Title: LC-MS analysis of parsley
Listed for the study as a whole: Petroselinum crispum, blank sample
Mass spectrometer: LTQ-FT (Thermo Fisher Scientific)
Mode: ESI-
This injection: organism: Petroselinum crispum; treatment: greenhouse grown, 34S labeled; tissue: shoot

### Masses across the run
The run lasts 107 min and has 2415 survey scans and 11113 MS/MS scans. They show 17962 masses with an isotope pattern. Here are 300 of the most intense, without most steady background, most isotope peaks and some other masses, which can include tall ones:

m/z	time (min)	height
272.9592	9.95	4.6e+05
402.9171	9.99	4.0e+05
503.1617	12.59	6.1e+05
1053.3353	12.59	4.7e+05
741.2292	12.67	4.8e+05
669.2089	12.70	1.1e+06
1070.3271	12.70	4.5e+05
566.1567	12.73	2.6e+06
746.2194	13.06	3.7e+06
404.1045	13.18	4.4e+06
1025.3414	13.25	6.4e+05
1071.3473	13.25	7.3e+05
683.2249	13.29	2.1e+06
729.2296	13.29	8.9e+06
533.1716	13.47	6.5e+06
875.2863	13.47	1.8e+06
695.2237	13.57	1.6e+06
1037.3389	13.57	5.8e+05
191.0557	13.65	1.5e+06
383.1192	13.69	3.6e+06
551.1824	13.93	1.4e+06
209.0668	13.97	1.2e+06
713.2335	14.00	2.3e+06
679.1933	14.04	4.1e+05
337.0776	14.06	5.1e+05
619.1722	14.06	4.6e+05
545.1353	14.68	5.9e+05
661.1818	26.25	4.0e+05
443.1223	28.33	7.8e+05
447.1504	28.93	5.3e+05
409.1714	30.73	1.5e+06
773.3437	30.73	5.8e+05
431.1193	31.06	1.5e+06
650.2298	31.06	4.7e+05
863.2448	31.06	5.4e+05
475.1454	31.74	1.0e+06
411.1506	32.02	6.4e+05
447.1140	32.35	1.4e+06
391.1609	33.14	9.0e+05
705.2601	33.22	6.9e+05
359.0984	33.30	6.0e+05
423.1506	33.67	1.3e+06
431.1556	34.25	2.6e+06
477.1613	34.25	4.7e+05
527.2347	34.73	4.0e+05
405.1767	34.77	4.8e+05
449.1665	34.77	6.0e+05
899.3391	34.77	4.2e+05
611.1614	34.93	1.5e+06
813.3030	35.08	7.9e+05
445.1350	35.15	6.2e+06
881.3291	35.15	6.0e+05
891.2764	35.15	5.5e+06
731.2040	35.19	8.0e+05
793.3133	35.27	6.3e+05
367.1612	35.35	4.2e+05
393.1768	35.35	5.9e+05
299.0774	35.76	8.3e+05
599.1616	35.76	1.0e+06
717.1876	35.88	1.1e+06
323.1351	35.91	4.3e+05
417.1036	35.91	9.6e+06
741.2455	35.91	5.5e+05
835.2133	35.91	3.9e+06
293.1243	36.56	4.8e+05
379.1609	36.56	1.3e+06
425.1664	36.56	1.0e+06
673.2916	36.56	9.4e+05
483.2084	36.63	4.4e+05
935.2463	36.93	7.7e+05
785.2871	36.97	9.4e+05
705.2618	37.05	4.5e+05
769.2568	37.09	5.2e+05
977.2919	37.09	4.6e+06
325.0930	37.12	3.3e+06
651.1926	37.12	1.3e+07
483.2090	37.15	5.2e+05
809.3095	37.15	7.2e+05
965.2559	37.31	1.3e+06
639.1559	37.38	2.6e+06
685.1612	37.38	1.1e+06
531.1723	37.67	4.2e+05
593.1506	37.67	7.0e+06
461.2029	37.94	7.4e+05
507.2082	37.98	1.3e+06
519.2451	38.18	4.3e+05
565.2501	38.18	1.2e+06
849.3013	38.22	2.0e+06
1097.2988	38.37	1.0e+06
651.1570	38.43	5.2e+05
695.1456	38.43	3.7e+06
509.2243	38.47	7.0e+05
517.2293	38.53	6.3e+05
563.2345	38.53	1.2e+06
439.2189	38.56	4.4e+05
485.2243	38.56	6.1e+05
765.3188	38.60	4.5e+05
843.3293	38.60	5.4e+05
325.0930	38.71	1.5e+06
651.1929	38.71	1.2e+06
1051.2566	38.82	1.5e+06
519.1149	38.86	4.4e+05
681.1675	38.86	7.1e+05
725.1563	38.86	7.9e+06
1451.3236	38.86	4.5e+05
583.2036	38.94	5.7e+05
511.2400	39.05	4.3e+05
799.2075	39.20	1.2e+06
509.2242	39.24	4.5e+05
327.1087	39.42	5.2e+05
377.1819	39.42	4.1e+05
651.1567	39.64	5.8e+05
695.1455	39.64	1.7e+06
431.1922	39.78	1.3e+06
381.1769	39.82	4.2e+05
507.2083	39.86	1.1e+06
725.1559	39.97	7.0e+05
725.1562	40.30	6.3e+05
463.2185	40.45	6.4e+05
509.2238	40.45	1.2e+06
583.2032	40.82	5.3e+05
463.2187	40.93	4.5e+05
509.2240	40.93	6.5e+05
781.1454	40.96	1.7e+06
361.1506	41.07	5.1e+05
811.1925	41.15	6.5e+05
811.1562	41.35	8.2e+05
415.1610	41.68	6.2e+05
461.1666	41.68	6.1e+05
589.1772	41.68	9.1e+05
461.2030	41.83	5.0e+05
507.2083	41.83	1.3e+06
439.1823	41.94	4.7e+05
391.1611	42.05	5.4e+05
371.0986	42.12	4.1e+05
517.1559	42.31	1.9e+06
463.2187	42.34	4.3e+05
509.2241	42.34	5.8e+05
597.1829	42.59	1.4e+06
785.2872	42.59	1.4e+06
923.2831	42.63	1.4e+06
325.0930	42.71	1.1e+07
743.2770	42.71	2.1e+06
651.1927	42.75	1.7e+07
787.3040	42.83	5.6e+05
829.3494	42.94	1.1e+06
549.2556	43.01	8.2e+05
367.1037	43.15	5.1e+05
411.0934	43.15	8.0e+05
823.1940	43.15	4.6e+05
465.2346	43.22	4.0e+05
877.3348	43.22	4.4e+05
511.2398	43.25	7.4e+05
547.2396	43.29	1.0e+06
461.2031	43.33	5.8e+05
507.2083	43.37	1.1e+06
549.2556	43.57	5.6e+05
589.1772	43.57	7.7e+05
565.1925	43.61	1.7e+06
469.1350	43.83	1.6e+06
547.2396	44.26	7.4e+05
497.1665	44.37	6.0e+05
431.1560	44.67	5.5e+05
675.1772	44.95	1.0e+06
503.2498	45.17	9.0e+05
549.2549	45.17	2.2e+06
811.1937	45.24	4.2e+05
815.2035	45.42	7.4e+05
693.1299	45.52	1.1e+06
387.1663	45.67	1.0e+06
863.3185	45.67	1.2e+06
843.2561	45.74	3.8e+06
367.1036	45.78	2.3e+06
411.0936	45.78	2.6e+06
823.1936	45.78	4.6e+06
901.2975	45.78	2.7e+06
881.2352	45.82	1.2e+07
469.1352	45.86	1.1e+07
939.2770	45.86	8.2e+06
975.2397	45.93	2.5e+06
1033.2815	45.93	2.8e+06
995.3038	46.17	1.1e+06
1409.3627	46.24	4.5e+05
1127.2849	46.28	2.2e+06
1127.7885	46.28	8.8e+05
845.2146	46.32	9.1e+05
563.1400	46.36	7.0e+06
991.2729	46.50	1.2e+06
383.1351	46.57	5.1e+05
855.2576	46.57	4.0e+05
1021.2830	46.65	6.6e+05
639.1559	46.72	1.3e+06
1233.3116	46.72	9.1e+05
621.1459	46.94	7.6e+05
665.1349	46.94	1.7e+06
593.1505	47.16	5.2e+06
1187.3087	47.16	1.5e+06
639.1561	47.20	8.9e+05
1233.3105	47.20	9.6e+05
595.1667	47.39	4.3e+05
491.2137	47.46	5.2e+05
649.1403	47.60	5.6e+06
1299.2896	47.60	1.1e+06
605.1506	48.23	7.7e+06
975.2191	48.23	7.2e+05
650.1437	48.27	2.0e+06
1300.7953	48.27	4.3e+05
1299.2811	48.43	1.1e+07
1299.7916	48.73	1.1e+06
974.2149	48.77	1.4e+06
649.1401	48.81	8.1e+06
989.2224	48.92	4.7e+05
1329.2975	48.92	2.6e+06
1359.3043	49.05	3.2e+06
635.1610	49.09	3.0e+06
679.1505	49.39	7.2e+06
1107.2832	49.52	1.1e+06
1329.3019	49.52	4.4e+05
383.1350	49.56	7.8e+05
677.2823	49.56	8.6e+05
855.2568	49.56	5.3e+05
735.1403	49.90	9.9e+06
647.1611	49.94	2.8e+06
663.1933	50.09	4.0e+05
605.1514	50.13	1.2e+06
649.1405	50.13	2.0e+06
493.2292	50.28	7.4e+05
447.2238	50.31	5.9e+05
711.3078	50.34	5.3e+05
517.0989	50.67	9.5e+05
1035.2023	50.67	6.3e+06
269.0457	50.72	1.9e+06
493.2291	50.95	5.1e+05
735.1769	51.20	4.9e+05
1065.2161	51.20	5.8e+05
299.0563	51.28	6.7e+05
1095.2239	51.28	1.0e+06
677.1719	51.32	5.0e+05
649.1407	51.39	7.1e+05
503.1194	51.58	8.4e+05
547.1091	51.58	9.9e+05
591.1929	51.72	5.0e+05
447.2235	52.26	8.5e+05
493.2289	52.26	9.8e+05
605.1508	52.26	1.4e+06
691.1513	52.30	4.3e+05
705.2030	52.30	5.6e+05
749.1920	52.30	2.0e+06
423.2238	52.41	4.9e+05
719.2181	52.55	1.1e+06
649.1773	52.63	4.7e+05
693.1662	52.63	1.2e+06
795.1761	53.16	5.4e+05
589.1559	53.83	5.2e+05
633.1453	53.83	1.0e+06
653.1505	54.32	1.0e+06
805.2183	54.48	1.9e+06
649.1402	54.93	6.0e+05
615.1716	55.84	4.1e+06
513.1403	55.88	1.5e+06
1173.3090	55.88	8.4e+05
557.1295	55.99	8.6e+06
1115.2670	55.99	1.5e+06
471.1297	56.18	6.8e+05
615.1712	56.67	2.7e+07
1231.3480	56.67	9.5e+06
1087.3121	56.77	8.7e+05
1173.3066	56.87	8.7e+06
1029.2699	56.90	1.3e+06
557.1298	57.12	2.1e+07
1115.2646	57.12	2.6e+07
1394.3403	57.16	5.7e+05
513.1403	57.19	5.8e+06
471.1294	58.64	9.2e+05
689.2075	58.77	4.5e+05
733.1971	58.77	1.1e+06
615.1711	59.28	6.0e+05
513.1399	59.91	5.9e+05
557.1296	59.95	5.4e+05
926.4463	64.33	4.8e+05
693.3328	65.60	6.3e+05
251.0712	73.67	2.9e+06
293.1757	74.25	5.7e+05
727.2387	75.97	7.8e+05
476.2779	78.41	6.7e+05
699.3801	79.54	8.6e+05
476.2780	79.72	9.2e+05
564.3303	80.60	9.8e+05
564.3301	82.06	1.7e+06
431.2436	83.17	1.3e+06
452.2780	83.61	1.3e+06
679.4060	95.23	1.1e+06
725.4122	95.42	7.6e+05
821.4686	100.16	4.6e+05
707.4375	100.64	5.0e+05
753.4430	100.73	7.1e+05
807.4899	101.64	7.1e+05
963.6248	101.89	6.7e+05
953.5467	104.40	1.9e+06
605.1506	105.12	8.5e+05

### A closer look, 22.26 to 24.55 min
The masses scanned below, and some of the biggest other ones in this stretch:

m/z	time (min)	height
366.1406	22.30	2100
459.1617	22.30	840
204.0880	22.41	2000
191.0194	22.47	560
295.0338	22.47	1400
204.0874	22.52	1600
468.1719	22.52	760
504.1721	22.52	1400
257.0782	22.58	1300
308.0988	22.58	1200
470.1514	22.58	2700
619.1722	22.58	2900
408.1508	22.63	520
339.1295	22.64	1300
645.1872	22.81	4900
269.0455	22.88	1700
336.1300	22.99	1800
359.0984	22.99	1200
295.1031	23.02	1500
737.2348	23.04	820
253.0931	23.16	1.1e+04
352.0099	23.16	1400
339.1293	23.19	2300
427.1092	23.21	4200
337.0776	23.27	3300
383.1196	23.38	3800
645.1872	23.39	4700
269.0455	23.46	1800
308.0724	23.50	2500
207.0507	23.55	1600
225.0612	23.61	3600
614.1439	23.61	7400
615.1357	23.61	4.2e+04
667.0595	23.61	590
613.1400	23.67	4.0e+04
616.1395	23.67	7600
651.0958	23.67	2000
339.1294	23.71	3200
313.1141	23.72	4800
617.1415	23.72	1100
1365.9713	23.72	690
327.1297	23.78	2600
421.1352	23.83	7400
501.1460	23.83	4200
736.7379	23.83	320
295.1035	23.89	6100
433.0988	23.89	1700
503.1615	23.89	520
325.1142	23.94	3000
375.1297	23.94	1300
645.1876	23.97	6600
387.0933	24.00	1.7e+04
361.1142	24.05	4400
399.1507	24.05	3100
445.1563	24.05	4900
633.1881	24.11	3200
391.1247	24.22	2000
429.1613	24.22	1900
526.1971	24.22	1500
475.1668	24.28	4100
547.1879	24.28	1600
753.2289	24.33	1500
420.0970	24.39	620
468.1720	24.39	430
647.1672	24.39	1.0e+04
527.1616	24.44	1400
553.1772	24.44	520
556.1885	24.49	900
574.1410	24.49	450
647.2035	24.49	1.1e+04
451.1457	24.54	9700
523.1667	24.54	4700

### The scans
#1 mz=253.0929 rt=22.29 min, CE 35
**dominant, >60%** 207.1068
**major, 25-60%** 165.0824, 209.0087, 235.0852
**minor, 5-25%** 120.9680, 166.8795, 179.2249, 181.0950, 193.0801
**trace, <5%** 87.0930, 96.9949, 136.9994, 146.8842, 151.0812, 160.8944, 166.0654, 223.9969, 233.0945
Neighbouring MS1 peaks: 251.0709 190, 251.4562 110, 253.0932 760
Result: Best ion formula, uncertain: C9H17O8-. This scan alone may not settle the call. Some main peaks are unassigned, so the spectrum may be mixed.

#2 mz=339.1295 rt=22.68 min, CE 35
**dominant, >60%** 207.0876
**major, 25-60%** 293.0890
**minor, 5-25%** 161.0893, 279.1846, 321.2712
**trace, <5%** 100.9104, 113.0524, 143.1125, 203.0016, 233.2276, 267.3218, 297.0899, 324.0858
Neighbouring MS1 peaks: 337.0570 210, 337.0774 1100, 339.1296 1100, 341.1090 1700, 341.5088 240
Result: Losses from the precursor: C2H6O to 293.0890, C5H8O4 to 207.0876. Candidate ion formulas, none certain: C13H23O10- 0.35. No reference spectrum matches.

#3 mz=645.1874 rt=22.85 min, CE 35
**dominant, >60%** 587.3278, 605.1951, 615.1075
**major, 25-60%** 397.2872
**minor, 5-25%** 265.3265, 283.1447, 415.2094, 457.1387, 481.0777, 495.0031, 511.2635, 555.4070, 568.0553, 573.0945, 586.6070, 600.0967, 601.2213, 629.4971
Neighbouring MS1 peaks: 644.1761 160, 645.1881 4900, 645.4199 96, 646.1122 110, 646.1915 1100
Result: Best ion formula, uncertain: C24H37O20-. Some main peaks are unassigned, so the spectrum may be mixed.

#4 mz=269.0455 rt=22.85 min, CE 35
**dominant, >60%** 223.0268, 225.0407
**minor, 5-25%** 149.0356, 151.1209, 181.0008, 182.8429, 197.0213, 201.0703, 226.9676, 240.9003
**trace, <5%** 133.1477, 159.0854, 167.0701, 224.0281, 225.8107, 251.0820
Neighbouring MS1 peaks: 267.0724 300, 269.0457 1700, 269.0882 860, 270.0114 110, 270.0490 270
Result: Best ion formula, uncertain: C15H9O5-. Some main peaks are unassigned, so the spectrum may be mixed.

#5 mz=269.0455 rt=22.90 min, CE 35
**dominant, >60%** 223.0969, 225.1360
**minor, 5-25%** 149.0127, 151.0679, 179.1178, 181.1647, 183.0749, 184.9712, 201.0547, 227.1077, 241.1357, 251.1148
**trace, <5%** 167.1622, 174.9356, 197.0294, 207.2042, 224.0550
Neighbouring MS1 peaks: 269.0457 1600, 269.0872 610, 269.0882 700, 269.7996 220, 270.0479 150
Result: Composition C15H9O5-; not identified further. This scan alone may not settle the call. Some main peaks are unassigned, so the spectrum may be mixed.

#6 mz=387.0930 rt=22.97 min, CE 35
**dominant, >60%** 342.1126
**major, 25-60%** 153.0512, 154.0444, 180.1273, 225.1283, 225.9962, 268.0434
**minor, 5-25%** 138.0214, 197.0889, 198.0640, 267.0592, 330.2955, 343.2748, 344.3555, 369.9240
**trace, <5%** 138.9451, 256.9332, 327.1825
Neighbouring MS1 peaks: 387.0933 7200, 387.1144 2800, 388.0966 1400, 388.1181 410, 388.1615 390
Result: Best ion formula, uncertain: C16H19O11-. This scan alone may not settle the call. Some main peaks are unassigned, so the spectrum may be mixed.

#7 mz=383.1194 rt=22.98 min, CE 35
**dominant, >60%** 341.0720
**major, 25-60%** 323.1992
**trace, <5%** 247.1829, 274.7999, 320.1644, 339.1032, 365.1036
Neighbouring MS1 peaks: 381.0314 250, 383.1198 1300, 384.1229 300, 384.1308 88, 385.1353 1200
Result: Tentatively Quinic acid, O=C(O)C1(O)CC(O)C(O)C(O)C1 or a related isomer (C7H12O6, [2M-H]-). This ion alone may not settle the call. Estimated probability 0.51.
Peaks: m/z 341.0720 C11H17O12-

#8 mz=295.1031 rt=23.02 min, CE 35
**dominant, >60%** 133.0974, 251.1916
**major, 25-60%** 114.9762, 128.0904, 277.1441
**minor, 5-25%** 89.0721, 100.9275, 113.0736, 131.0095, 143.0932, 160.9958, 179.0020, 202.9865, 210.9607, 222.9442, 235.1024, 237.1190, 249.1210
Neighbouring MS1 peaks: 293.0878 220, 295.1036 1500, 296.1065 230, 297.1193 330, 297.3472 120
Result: No confident formula. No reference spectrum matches.

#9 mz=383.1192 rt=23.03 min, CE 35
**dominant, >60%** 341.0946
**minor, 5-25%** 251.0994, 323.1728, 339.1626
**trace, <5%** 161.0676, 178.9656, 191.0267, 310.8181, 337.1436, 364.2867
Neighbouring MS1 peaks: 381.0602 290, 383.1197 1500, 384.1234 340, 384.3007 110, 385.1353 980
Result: Best ion formula, uncertain: C14H23O12-. This ion alone may not settle the call. Some main peaks are unassigned, so the spectrum may be mixed.

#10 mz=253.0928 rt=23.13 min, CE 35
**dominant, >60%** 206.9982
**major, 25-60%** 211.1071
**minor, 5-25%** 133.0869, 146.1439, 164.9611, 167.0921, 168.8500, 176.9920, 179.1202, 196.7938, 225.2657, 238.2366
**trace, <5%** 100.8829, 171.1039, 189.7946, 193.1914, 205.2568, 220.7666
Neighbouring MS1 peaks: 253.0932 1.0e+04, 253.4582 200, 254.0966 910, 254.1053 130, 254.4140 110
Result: Best ion formula, uncertain: C9H17O8-. Some main peaks are unassigned, so the spectrum may be mixed.

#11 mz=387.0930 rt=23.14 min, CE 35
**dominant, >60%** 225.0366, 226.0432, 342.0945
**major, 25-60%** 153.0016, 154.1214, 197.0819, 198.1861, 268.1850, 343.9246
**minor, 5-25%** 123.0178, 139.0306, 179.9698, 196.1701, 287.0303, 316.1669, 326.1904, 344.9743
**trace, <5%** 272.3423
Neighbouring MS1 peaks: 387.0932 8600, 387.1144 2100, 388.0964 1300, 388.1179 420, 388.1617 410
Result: Best ion formula, uncertain: C16H19O11-. Some main peaks are unassigned, so the spectrum may be mixed.

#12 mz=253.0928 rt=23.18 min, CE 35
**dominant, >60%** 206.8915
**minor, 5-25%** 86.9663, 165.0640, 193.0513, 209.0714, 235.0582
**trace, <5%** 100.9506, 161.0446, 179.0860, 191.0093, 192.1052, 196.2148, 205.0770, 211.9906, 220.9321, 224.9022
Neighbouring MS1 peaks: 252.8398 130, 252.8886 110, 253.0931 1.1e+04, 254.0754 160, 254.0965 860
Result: Best ion formula, uncertain: C9H17O8-. This scan alone may not settle the call. Some main peaks are unassigned, so the spectrum may be mixed.

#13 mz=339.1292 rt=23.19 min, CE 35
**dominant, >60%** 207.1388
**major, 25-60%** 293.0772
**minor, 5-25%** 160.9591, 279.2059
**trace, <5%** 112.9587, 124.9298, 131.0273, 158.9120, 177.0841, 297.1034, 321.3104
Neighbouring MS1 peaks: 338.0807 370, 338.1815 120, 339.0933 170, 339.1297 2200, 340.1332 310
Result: Best ion formula, uncertain: C13H23O10-. This scan alone may not settle the call. Some main peaks are unassigned, so the spectrum may be mixed.

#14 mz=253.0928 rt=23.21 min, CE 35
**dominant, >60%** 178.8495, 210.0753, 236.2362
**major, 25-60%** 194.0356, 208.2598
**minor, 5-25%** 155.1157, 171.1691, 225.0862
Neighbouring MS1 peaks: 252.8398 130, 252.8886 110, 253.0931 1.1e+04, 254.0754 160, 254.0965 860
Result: Best ion formula, uncertain: C9H17O8-. Some main peaks are unassigned, so the spectrum may be mixed.

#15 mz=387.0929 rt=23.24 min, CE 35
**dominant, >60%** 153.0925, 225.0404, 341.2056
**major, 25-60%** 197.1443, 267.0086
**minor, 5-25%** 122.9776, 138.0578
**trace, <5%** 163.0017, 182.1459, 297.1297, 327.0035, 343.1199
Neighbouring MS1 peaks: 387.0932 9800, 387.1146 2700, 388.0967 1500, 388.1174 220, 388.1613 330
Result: Best ion formula, uncertain: C16H19O11-. This scan alone may not settle the call. Some main peaks are unassigned, so the spectrum may be mixed.

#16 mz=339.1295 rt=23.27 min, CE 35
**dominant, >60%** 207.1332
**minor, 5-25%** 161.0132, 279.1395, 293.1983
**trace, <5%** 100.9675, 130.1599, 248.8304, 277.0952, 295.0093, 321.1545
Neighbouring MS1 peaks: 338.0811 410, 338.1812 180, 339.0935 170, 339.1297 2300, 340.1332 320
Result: Best ion formula, uncertain: C13H23O10-. This scan alone may not settle the call. Some main peaks are unassigned, so the spectrum may be mixed.

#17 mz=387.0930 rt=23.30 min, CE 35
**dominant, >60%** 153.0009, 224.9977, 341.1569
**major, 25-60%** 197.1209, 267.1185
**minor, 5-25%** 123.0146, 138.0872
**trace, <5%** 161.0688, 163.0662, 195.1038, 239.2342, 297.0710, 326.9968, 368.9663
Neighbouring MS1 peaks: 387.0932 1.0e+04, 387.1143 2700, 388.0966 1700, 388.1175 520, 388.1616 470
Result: Best ion formula, uncertain: C16H19O11-. This scan alone may not settle the call. Some main peaks are unassigned, so the spectrum may be mixed.

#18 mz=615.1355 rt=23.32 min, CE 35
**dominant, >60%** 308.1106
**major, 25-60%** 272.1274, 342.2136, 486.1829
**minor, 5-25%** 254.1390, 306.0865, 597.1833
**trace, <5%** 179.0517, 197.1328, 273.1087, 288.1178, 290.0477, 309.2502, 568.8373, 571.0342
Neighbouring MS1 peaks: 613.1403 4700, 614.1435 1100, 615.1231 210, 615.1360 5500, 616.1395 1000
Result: Best ion formula, uncertain: C20H30N4O16P-. The selected precursor is its M+2 isotope peak. Estimated probability 0.61.

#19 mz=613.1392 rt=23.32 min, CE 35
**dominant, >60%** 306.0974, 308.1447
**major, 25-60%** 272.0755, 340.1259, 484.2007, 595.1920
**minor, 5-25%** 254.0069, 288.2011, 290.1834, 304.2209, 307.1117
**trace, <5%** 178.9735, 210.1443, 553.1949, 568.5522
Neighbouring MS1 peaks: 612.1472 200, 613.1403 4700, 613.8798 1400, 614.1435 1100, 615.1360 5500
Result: Likely CMP-N-acetyl-beta-neuraminate, CC(=O)NC1C(O)CC(OP(=O)(O)OCC2OC(n3ccc(N)nc3=O)C(O)C2O)(C(=O)O)OC1C(O)C(O)CO (C20H31N4O16P, [M-H]-). Estimated probability 0.72. Class: Pyrimidine nucleotides. This scan alone may not settle the call.
Peaks: m/z 340.1259 C12H22NO10- | m/z 254.0069 C6H9NO8P-
Candidates for C20H31N4O16P [M-H]-, with the chance of each: CMP-N-acetyl-beta-neuraminate, CC(=O)NC1C(O)CC(OP(=O)(O)OCC2OC(n3ccc(N)nc3=O)C(O)C2O)(C(=O)O)OC1C(O)C(O)CO 0.72 | other 0.28

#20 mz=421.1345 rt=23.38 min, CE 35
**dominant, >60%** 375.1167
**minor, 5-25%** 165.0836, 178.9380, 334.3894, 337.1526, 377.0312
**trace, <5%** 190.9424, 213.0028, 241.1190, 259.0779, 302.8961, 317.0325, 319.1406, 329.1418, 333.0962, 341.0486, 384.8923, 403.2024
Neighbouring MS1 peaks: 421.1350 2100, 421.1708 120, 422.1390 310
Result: Best ion formula, uncertain: C17H25O12-. This scan alone may not settle the call. Some main peaks are unassigned, so the spectrum may be mixed.

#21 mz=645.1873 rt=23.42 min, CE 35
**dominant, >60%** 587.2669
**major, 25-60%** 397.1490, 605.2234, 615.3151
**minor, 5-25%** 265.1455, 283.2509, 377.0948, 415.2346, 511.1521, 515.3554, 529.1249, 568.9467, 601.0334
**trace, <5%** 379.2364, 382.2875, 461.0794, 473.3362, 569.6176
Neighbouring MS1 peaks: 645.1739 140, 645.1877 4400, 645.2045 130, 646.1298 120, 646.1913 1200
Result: Best ion formula, uncertain: C24H37O20-. Some main peaks are unassigned, so the spectrum may be mixed.

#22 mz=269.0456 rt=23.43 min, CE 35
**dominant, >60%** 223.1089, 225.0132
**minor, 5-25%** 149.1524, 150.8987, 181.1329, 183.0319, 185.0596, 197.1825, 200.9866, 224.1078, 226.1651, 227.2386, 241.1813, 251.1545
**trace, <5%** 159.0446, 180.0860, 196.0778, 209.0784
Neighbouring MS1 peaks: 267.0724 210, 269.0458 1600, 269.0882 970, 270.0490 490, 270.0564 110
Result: Best ion formula, uncertain: C15H9O5-. This scan alone may not settle the call. Some main peaks are unassigned, so the spectrum may be mixed.

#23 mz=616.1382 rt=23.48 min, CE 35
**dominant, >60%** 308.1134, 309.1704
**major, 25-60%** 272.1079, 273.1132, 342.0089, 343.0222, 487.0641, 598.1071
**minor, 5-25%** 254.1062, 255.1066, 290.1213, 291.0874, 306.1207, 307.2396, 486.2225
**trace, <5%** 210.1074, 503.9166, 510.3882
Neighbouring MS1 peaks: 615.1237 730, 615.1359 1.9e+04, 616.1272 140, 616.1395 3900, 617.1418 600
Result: Candidate ion formulas, none certain: C20H31N3O17P- 0.27. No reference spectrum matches.

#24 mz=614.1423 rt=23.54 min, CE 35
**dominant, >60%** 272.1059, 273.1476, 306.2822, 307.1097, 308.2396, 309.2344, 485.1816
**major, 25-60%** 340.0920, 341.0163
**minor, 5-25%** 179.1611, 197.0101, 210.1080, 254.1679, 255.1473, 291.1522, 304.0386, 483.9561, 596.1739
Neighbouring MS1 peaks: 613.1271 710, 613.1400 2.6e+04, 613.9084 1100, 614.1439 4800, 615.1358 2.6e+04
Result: Best ion formula, uncertain: C20H30N4O16P-. The selected precursor is its M+1 isotope peak.

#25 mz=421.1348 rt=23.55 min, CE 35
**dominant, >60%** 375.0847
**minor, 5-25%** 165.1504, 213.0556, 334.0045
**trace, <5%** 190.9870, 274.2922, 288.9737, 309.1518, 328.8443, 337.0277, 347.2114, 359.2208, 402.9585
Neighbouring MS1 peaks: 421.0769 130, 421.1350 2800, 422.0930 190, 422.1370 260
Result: Best ion formula, uncertain: C17H25O12-. This scan alone may not settle the call. Some main peaks are unassigned, so the spectrum may be mixed.

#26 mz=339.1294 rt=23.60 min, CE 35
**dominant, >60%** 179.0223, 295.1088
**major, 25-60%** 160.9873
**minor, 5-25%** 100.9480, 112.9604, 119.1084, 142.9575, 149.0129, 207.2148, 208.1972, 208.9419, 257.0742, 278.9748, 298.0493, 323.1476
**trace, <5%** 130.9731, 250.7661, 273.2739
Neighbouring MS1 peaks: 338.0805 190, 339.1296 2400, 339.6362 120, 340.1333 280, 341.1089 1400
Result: Best ion formula, uncertain: C13H23O10-. This scan alone may not settle the call. Some main peaks are unassigned, so the spectrum may be mixed.

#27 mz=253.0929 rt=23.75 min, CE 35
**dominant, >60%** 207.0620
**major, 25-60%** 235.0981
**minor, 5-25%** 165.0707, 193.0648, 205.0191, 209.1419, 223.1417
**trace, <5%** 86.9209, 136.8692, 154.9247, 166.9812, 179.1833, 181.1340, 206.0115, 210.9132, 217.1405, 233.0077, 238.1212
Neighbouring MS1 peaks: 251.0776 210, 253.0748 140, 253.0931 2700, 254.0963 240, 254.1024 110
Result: Best ion formula, uncertain: C9H17O8-. Some main peaks are unassigned, so the spectrum may be mixed.

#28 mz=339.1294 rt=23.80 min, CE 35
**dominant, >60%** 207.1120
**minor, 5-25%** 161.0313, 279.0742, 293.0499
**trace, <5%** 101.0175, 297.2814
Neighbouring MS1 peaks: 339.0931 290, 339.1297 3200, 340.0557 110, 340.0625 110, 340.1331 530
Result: Candidate ion formulas, none certain: C14H19N4O6- 0.12. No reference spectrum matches.

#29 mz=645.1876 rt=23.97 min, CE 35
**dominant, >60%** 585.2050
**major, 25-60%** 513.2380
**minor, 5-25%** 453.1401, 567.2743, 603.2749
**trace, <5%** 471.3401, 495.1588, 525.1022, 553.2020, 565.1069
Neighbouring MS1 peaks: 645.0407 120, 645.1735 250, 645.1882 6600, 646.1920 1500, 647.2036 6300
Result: Ion C32H32F3N2O7S-; neutral C32H33F3N2O7S, RDBE 16; structure open.
Peaks: m/z 513.2380 C29H32F3N2O3- | m/z 453.1401 C22H26FO7S-

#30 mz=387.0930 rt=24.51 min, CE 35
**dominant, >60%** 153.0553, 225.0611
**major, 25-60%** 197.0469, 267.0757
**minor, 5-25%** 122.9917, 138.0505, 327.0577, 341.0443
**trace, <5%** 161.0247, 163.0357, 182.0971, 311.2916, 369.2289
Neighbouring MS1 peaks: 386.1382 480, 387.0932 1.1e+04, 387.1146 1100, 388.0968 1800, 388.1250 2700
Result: Best ion formula, uncertain: C16H19O11-. Estimated probability 0.68.
Peaks: m/z 225.0611 C7H13O8- | m/z 153.0553 C8H9O3-

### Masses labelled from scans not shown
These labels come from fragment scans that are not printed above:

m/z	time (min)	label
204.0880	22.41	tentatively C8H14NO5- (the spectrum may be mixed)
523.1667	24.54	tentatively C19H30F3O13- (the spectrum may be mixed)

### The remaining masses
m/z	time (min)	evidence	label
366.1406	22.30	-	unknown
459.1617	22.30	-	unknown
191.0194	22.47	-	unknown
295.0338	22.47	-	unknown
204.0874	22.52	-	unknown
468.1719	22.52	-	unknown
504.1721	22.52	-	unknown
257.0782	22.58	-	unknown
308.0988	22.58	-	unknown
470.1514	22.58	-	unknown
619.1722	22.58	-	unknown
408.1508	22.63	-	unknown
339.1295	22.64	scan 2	unknown
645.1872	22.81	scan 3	tentatively C24H37O20- (the spectrum may be mixed)
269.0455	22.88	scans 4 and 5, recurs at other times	tentatively C15H9O5- (the spectrum may be mixed) (perhaps background, or a peak's tail)
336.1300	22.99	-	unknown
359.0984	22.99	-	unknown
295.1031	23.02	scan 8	unknown
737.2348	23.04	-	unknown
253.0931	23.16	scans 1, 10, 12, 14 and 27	tentatively C9H17O8- (the spectrum may be mixed)
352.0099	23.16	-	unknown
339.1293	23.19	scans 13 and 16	tentatively C13H23O10- (the spectrum may be mixed)
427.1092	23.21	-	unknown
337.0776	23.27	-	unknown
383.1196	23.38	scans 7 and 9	tentatively Quinic acid or an isomer, C7H12O6 [2M-H]-
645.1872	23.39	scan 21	tentatively C24H37O20- (the spectrum may be mixed)
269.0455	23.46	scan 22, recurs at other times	tentatively C15H9O5- (the spectrum may be mixed) (perhaps background, or a peak's tail)
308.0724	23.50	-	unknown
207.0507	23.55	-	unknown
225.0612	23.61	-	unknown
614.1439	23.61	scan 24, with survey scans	probably an isotope peak of 613.1400
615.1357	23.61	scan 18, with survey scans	probably an isotope peak of 613.1400
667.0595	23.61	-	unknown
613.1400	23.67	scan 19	likely CMP-N-acetyl-beta-neuraminate, C20H31N4O16P [M-H]-
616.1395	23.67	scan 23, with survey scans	probably an isotope peak of 613.1400
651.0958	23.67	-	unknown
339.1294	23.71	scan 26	tentatively C13H23O10- (the spectrum may be mixed)
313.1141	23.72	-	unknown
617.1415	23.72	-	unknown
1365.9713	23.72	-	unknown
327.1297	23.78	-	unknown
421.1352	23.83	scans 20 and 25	tentatively C17H25O12- (the spectrum may be mixed)
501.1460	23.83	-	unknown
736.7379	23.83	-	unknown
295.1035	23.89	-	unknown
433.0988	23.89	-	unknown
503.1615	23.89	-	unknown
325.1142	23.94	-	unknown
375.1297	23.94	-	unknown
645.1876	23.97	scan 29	C32H32F3N2O7S-
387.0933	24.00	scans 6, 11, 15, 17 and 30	tentatively C16H19O11- (the spectrum may be mixed)
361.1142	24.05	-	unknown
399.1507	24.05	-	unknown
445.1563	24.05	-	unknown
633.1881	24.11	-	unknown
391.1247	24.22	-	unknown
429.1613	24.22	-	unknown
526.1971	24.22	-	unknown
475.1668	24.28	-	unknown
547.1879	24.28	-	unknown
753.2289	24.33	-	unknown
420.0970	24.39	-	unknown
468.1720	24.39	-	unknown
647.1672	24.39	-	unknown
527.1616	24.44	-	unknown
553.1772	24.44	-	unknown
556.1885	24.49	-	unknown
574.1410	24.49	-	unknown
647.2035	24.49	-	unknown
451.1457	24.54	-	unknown